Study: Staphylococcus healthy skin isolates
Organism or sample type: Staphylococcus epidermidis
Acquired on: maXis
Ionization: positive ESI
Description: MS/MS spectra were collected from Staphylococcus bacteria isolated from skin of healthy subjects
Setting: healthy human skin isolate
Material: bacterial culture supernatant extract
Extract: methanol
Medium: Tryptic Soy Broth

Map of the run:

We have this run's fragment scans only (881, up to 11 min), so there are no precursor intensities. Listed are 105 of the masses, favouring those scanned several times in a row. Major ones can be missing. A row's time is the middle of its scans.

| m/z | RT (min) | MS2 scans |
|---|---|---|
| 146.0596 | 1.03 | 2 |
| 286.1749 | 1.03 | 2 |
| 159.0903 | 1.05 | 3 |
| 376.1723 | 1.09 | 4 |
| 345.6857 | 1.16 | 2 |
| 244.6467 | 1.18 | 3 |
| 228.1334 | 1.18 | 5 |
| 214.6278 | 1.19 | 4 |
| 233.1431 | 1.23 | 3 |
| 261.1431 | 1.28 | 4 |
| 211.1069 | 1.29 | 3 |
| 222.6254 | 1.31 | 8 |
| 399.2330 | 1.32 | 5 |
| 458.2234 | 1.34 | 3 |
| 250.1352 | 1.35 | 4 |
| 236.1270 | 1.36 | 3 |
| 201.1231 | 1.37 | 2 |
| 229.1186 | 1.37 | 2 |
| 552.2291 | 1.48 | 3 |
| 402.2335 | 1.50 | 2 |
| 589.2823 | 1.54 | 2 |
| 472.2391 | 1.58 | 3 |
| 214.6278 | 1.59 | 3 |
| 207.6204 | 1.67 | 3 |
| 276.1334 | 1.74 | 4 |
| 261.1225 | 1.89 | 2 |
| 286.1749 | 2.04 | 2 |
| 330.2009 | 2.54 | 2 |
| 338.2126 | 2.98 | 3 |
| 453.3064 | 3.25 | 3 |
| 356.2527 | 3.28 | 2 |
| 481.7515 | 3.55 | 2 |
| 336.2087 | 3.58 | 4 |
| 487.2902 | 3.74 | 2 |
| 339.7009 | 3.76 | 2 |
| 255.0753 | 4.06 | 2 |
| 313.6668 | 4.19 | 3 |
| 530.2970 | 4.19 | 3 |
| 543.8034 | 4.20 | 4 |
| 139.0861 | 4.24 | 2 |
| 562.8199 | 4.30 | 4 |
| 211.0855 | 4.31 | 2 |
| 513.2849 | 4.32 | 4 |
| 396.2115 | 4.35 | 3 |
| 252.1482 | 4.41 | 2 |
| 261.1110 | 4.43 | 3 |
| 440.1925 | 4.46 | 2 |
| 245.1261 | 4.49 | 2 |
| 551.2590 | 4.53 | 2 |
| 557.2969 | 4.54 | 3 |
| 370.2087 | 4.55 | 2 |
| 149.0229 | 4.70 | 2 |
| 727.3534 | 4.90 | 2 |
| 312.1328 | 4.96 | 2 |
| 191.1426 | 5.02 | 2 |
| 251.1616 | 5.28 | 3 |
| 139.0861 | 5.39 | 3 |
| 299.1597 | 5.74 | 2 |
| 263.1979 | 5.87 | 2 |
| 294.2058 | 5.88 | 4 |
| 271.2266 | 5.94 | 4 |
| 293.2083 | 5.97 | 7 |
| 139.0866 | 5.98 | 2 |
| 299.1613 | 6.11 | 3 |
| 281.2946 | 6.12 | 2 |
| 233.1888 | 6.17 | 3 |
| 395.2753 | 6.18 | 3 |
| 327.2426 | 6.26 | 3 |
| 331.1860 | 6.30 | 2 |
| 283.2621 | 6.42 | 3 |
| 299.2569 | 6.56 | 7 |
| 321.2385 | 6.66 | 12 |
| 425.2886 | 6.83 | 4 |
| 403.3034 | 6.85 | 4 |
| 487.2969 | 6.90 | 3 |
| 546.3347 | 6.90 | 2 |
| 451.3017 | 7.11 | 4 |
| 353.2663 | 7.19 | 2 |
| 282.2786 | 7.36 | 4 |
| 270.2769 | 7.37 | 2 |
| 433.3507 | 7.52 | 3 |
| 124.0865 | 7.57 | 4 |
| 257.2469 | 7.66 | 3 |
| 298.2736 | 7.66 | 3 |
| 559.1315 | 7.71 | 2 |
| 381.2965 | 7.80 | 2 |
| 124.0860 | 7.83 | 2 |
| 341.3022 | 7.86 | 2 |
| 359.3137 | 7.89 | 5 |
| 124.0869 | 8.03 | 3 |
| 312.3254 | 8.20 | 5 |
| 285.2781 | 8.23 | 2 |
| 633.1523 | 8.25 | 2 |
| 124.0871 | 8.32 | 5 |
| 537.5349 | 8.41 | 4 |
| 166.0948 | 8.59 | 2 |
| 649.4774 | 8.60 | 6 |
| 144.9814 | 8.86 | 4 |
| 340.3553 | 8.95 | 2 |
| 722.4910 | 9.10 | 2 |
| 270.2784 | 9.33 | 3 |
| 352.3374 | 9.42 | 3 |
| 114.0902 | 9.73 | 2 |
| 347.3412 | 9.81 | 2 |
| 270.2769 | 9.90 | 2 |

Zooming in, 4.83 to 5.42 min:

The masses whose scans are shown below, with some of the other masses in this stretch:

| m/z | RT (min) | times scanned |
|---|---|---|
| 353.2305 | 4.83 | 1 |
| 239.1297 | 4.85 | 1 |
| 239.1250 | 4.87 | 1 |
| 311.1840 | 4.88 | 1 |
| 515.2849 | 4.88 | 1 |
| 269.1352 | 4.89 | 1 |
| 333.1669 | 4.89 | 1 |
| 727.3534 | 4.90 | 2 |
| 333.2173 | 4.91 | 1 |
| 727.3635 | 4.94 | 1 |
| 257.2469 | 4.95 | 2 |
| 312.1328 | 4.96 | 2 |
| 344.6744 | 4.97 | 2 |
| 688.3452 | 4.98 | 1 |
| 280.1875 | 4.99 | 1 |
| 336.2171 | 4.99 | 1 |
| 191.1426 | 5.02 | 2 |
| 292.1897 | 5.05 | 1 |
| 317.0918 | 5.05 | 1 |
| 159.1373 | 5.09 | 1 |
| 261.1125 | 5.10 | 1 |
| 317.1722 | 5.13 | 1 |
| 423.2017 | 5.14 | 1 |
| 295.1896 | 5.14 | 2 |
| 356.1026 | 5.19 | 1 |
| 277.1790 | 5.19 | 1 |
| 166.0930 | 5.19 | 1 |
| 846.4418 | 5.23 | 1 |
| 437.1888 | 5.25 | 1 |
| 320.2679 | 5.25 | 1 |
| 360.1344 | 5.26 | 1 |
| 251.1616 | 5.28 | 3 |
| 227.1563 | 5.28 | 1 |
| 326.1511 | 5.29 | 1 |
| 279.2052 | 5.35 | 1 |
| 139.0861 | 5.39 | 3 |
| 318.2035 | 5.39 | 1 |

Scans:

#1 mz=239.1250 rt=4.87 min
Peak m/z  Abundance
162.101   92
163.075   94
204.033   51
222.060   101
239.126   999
Composition C11H20NaO4+; not identified further. Another ion of the same compound would help confirm this.

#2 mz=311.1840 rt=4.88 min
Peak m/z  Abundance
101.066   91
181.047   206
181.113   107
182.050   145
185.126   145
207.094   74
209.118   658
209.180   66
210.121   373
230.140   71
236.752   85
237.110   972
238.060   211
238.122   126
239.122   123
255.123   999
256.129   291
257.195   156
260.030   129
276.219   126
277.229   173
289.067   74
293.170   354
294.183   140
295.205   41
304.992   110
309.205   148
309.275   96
Precursor loses C4H8 to 255.123. No confident formula. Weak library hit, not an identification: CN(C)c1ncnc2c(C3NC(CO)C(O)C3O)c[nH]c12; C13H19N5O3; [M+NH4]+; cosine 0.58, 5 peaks.

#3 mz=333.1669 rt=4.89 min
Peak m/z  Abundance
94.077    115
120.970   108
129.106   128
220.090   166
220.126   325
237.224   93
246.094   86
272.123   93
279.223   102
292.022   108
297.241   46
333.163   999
Ion formula probably C17H26NaO5+. Another ion of the same compound would help confirm this.

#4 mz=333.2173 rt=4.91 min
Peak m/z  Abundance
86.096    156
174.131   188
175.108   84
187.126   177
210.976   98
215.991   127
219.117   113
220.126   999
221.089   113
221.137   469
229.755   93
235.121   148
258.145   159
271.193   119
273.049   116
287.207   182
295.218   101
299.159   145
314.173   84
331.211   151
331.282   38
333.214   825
Composition C19H29N2O3+; not identified further. A better scan would help confirm this.

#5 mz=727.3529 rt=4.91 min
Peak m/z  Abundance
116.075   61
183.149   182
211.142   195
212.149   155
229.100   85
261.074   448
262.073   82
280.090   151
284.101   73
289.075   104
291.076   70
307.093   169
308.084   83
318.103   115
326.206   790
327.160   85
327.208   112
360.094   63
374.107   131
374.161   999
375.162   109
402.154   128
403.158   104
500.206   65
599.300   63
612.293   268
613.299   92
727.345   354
No confident formula. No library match.

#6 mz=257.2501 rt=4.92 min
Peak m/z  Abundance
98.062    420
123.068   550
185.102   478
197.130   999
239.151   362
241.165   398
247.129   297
Ion formula probably C16H33O2+. A better scan would help confirm this. Much of the strong signal is not assigned to this ion.

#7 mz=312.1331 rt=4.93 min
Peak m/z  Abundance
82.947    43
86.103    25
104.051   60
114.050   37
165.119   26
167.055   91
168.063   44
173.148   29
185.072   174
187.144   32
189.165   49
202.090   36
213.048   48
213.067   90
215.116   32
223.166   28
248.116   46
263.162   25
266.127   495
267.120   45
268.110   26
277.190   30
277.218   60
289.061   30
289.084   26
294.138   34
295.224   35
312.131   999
Ion C17H18N3O3+, likely [M+H]+ of C17H17N3O3; structure open.
Annotated peaks:
  m/z 185.072 C11H9N2O+
  m/z 213.067 C12H9N2O2+ (C5H9NO lost)
  m/z 215.116 C13H15N2O+ (C4H3NO2 lost)
  m/z 248.116 C16H14N3+ (CH2O2 + H2O lost)
  m/z 266.127 C16H16N3O+ (CH2O2 lost)
  m/z 268.110 C15H14N3O2+ (C2H4O lost)
  m/z 312.131 precursor

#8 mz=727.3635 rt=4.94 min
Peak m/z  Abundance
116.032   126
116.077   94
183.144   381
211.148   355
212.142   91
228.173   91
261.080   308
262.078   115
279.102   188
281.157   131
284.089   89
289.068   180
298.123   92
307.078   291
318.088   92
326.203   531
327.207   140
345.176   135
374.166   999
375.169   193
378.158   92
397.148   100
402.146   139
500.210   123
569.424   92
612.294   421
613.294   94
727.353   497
By mass alone: 116.032 C4H6NO3+. No confident formula. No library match.

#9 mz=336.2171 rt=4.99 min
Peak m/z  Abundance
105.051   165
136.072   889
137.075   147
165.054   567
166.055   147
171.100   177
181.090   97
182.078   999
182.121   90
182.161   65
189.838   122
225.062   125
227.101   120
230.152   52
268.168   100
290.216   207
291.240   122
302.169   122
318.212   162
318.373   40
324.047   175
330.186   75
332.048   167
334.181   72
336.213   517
Composition C19H30NO4+; not identified further.

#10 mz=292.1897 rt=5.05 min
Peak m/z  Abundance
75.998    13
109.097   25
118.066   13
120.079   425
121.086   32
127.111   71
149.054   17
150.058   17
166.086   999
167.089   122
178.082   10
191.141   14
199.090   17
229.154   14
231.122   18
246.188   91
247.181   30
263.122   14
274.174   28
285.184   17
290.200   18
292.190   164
Tentatively Phe-C8:0, CCCCCCCC(=O)NC(Cc1ccccc1)C(=O)O (C17H25NO3, [M+H]+). Likely class: Carboxylic acids and derivatives.
Structure candidates for C17H25NO3 [M+H]+, most likely first:
  Phe-C8:0, CCCCCCCC(=O)NC(Cc1ccccc1)C(=O)O: 54%
  something else: 46%
Annotated peaks:
  m/z 120.079 C8H10N+
  m/z 127.111 C8H15O+
  m/z 166.086 C9H12NO2+
  m/z 292.190 precursor

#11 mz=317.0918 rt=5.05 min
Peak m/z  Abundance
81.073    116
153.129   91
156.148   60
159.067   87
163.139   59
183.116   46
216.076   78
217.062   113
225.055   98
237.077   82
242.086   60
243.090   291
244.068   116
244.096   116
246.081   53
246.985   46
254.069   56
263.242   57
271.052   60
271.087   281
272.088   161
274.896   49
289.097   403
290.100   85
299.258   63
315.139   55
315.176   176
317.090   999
Composition C19H13N2O3+; not identified further. A better scan would help confirm this.

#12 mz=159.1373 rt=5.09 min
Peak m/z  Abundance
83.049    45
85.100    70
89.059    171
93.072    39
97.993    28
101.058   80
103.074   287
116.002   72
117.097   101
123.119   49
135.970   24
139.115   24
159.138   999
Ion C9H19O2+, likely [M+H]+ of C9H18O2; structure open.
Annotated peaks:
  m/z 83.049 C5H7O+
  m/z 85.100 C6H13+ (C3H6O2 lost)
  m/z 103.074 C5H11O2+ (C4H8 lost)
  m/z 159.138 precursor

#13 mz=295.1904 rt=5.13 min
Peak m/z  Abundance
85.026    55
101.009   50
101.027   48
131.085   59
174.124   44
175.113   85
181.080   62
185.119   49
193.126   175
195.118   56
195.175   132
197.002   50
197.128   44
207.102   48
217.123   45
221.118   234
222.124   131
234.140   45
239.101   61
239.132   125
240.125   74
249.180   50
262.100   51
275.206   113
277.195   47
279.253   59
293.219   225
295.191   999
Ion formula probably C17H27O4+.

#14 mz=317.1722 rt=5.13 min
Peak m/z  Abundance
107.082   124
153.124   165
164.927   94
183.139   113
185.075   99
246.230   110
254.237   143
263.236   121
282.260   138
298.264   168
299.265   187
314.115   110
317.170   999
Composition C17H26NaO4+; not identified further. Another ion of the same compound would help confirm this.

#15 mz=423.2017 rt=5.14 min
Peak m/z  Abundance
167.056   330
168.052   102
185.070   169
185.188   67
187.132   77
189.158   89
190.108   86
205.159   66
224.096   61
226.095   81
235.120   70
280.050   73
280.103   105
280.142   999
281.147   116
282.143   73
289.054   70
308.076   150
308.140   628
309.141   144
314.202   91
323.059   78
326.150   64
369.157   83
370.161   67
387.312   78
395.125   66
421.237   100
Ion C23H27N4O4+, likely [M+H]+ of C23H26N4O4; structure open. Likely class: Carboxylic acids and derivatives. A better scan would help confirm this.
Structure candidates for C23H26N4O4 [M+H]+, most likely first:
  CCC(C)C(NC(=O)c1cc2c(cn1)[nH]c1ccccc12)C(=O)N1CCCC1C(=O)O: 17%
  CC(C)CC(NC(=O)c1cc2c(cn1)[nH]c1ccccc12)C(=O)N1CCCC1C(=O)O: 13%
  something else: 70%
Annotated peaks:
  m/z 167.056 C6H7N4O2+
  m/z 185.070 C11H9N2O+
  m/z 187.132 C10H19O3+
  m/z 190.108 C8H16NO4+
  m/z 205.159 C14H21O+
  m/z 280.142 C17H18N3O+
  m/z 282.143 C13H20N3O4+
  m/z 308.140 C18H18N3O2+
  m/z 326.150 C18H20N3O3+ (C5H7NO lost)
  m/z 369.157 C19H21N4O4+ (C4H6 lost)

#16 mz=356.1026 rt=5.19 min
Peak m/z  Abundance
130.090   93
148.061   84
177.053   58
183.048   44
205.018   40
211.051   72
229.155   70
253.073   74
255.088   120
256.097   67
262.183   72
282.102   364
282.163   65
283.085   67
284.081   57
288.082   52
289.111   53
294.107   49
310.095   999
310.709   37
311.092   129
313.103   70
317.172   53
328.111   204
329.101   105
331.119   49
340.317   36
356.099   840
Ion formula probably C21H14N3O3+.
Annotated peaks:
  m/z 211.051 C12H7N2O2+
  m/z 282.102 C19H12N3+ (C2H2O3 lost)
  m/z 283.085 C19H11N2O+ (C2H3NO2 lost)
  m/z 284.081 C18H10N3O+ (C3H4O2 lost)
  m/z 310.095 C20H12N3O+ (CH2O2 lost)
  m/z 328.111 C20H14N3O2+ (CO lost)
  m/z 356.099 precursor

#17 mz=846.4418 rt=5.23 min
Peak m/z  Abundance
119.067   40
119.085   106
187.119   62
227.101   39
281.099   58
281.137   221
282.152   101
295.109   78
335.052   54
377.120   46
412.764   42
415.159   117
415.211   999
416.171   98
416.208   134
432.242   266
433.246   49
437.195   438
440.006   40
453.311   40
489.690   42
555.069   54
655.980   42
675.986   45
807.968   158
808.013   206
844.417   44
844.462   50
Ion formula probably C48H64NO12+. Another ion of the same compound would help confirm this.
Annotated peaks:
  m/z 119.085 C9H11+
  m/z 281.137 C15H21O5+
  m/z 282.152 C11H24NO7+
  m/z 295.109 C22H15O+
  m/z 415.159 C19H27O10+
  m/z 415.211 C24H31O6+
  m/z 437.195 C26H29O6+

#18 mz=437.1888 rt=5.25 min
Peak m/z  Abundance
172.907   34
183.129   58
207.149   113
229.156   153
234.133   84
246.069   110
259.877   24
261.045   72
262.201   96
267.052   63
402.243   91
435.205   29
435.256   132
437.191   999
Ion formula probably C24H30NaO6+. Another ion of the same compound would help confirm this.

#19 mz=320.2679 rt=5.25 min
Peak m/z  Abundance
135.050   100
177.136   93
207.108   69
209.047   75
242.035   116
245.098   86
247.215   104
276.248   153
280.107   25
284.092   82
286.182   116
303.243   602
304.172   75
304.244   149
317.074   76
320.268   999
Composition C19H34N3O+; not identified further. A better scan would help confirm this.

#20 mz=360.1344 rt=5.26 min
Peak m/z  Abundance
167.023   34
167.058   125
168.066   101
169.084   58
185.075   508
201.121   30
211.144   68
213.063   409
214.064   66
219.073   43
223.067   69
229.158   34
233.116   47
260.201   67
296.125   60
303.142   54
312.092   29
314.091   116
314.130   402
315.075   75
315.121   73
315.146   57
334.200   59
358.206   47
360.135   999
Composition C21H18N3O3+; not identified further. A better scan would help confirm this.

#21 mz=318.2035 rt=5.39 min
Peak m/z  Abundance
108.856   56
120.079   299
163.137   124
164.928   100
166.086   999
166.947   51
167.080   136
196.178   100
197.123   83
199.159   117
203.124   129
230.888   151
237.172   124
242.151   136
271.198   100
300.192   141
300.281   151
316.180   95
Composition C19H28NO3+; not identified further. Likely class: Carboxylic acids and derivatives.
Annotated peaks:
  m/z 166.086 C9H12NO2+
  m/z 242.151 C16H20NO+ (C3H8O2 lost)

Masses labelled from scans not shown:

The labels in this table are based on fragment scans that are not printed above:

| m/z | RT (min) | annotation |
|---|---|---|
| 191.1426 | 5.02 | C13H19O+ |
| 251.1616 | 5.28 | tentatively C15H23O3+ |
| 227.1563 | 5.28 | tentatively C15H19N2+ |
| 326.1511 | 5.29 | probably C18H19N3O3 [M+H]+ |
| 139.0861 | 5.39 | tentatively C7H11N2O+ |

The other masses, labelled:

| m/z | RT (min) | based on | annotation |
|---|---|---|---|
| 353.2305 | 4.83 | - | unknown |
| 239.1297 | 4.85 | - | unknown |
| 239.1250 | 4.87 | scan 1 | probably C11H20NaO4+ |
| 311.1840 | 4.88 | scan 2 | unknown |
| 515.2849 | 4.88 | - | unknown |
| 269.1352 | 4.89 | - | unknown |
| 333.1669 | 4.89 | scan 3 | tentatively C17H26NaO5+ |
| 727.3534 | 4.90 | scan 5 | unknown |
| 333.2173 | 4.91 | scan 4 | probably C19H29N2O3+ |
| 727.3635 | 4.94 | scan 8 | unknown |
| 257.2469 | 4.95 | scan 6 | tentatively C16H33O2+ (the spectrum may be mixed) |
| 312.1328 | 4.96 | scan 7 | probably C17H17N3O3 [M+H]+ |
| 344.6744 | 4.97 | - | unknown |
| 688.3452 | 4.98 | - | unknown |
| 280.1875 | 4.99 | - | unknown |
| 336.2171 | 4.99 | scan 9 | probably C19H30NO4+ |
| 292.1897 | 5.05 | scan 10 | tentatively Phe-C8:0, C17H25NO3 [M+H]+ |
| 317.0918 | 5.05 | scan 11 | probably C19H13N2O3+ |
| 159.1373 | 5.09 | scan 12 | probably C9H18O2 [M+H]+ |
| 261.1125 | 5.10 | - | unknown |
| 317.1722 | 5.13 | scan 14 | probably C17H26NaO4+ |
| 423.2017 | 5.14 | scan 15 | probably C23H26N4O4 [M+H]+ |
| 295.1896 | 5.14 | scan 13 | tentatively C17H27O4+ |
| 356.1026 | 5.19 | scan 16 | tentatively C21H14N3O3+ |
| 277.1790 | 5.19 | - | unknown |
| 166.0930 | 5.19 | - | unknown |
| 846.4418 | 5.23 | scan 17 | tentatively C48H64NO12+ |
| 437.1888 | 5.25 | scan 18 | tentatively C24H30NaO6+ |
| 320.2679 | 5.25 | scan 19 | probably C19H34N3O+ |
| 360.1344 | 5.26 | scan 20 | probably C21H18N3O3+ |
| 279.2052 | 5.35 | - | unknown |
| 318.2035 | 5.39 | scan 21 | C19H28NO3+ |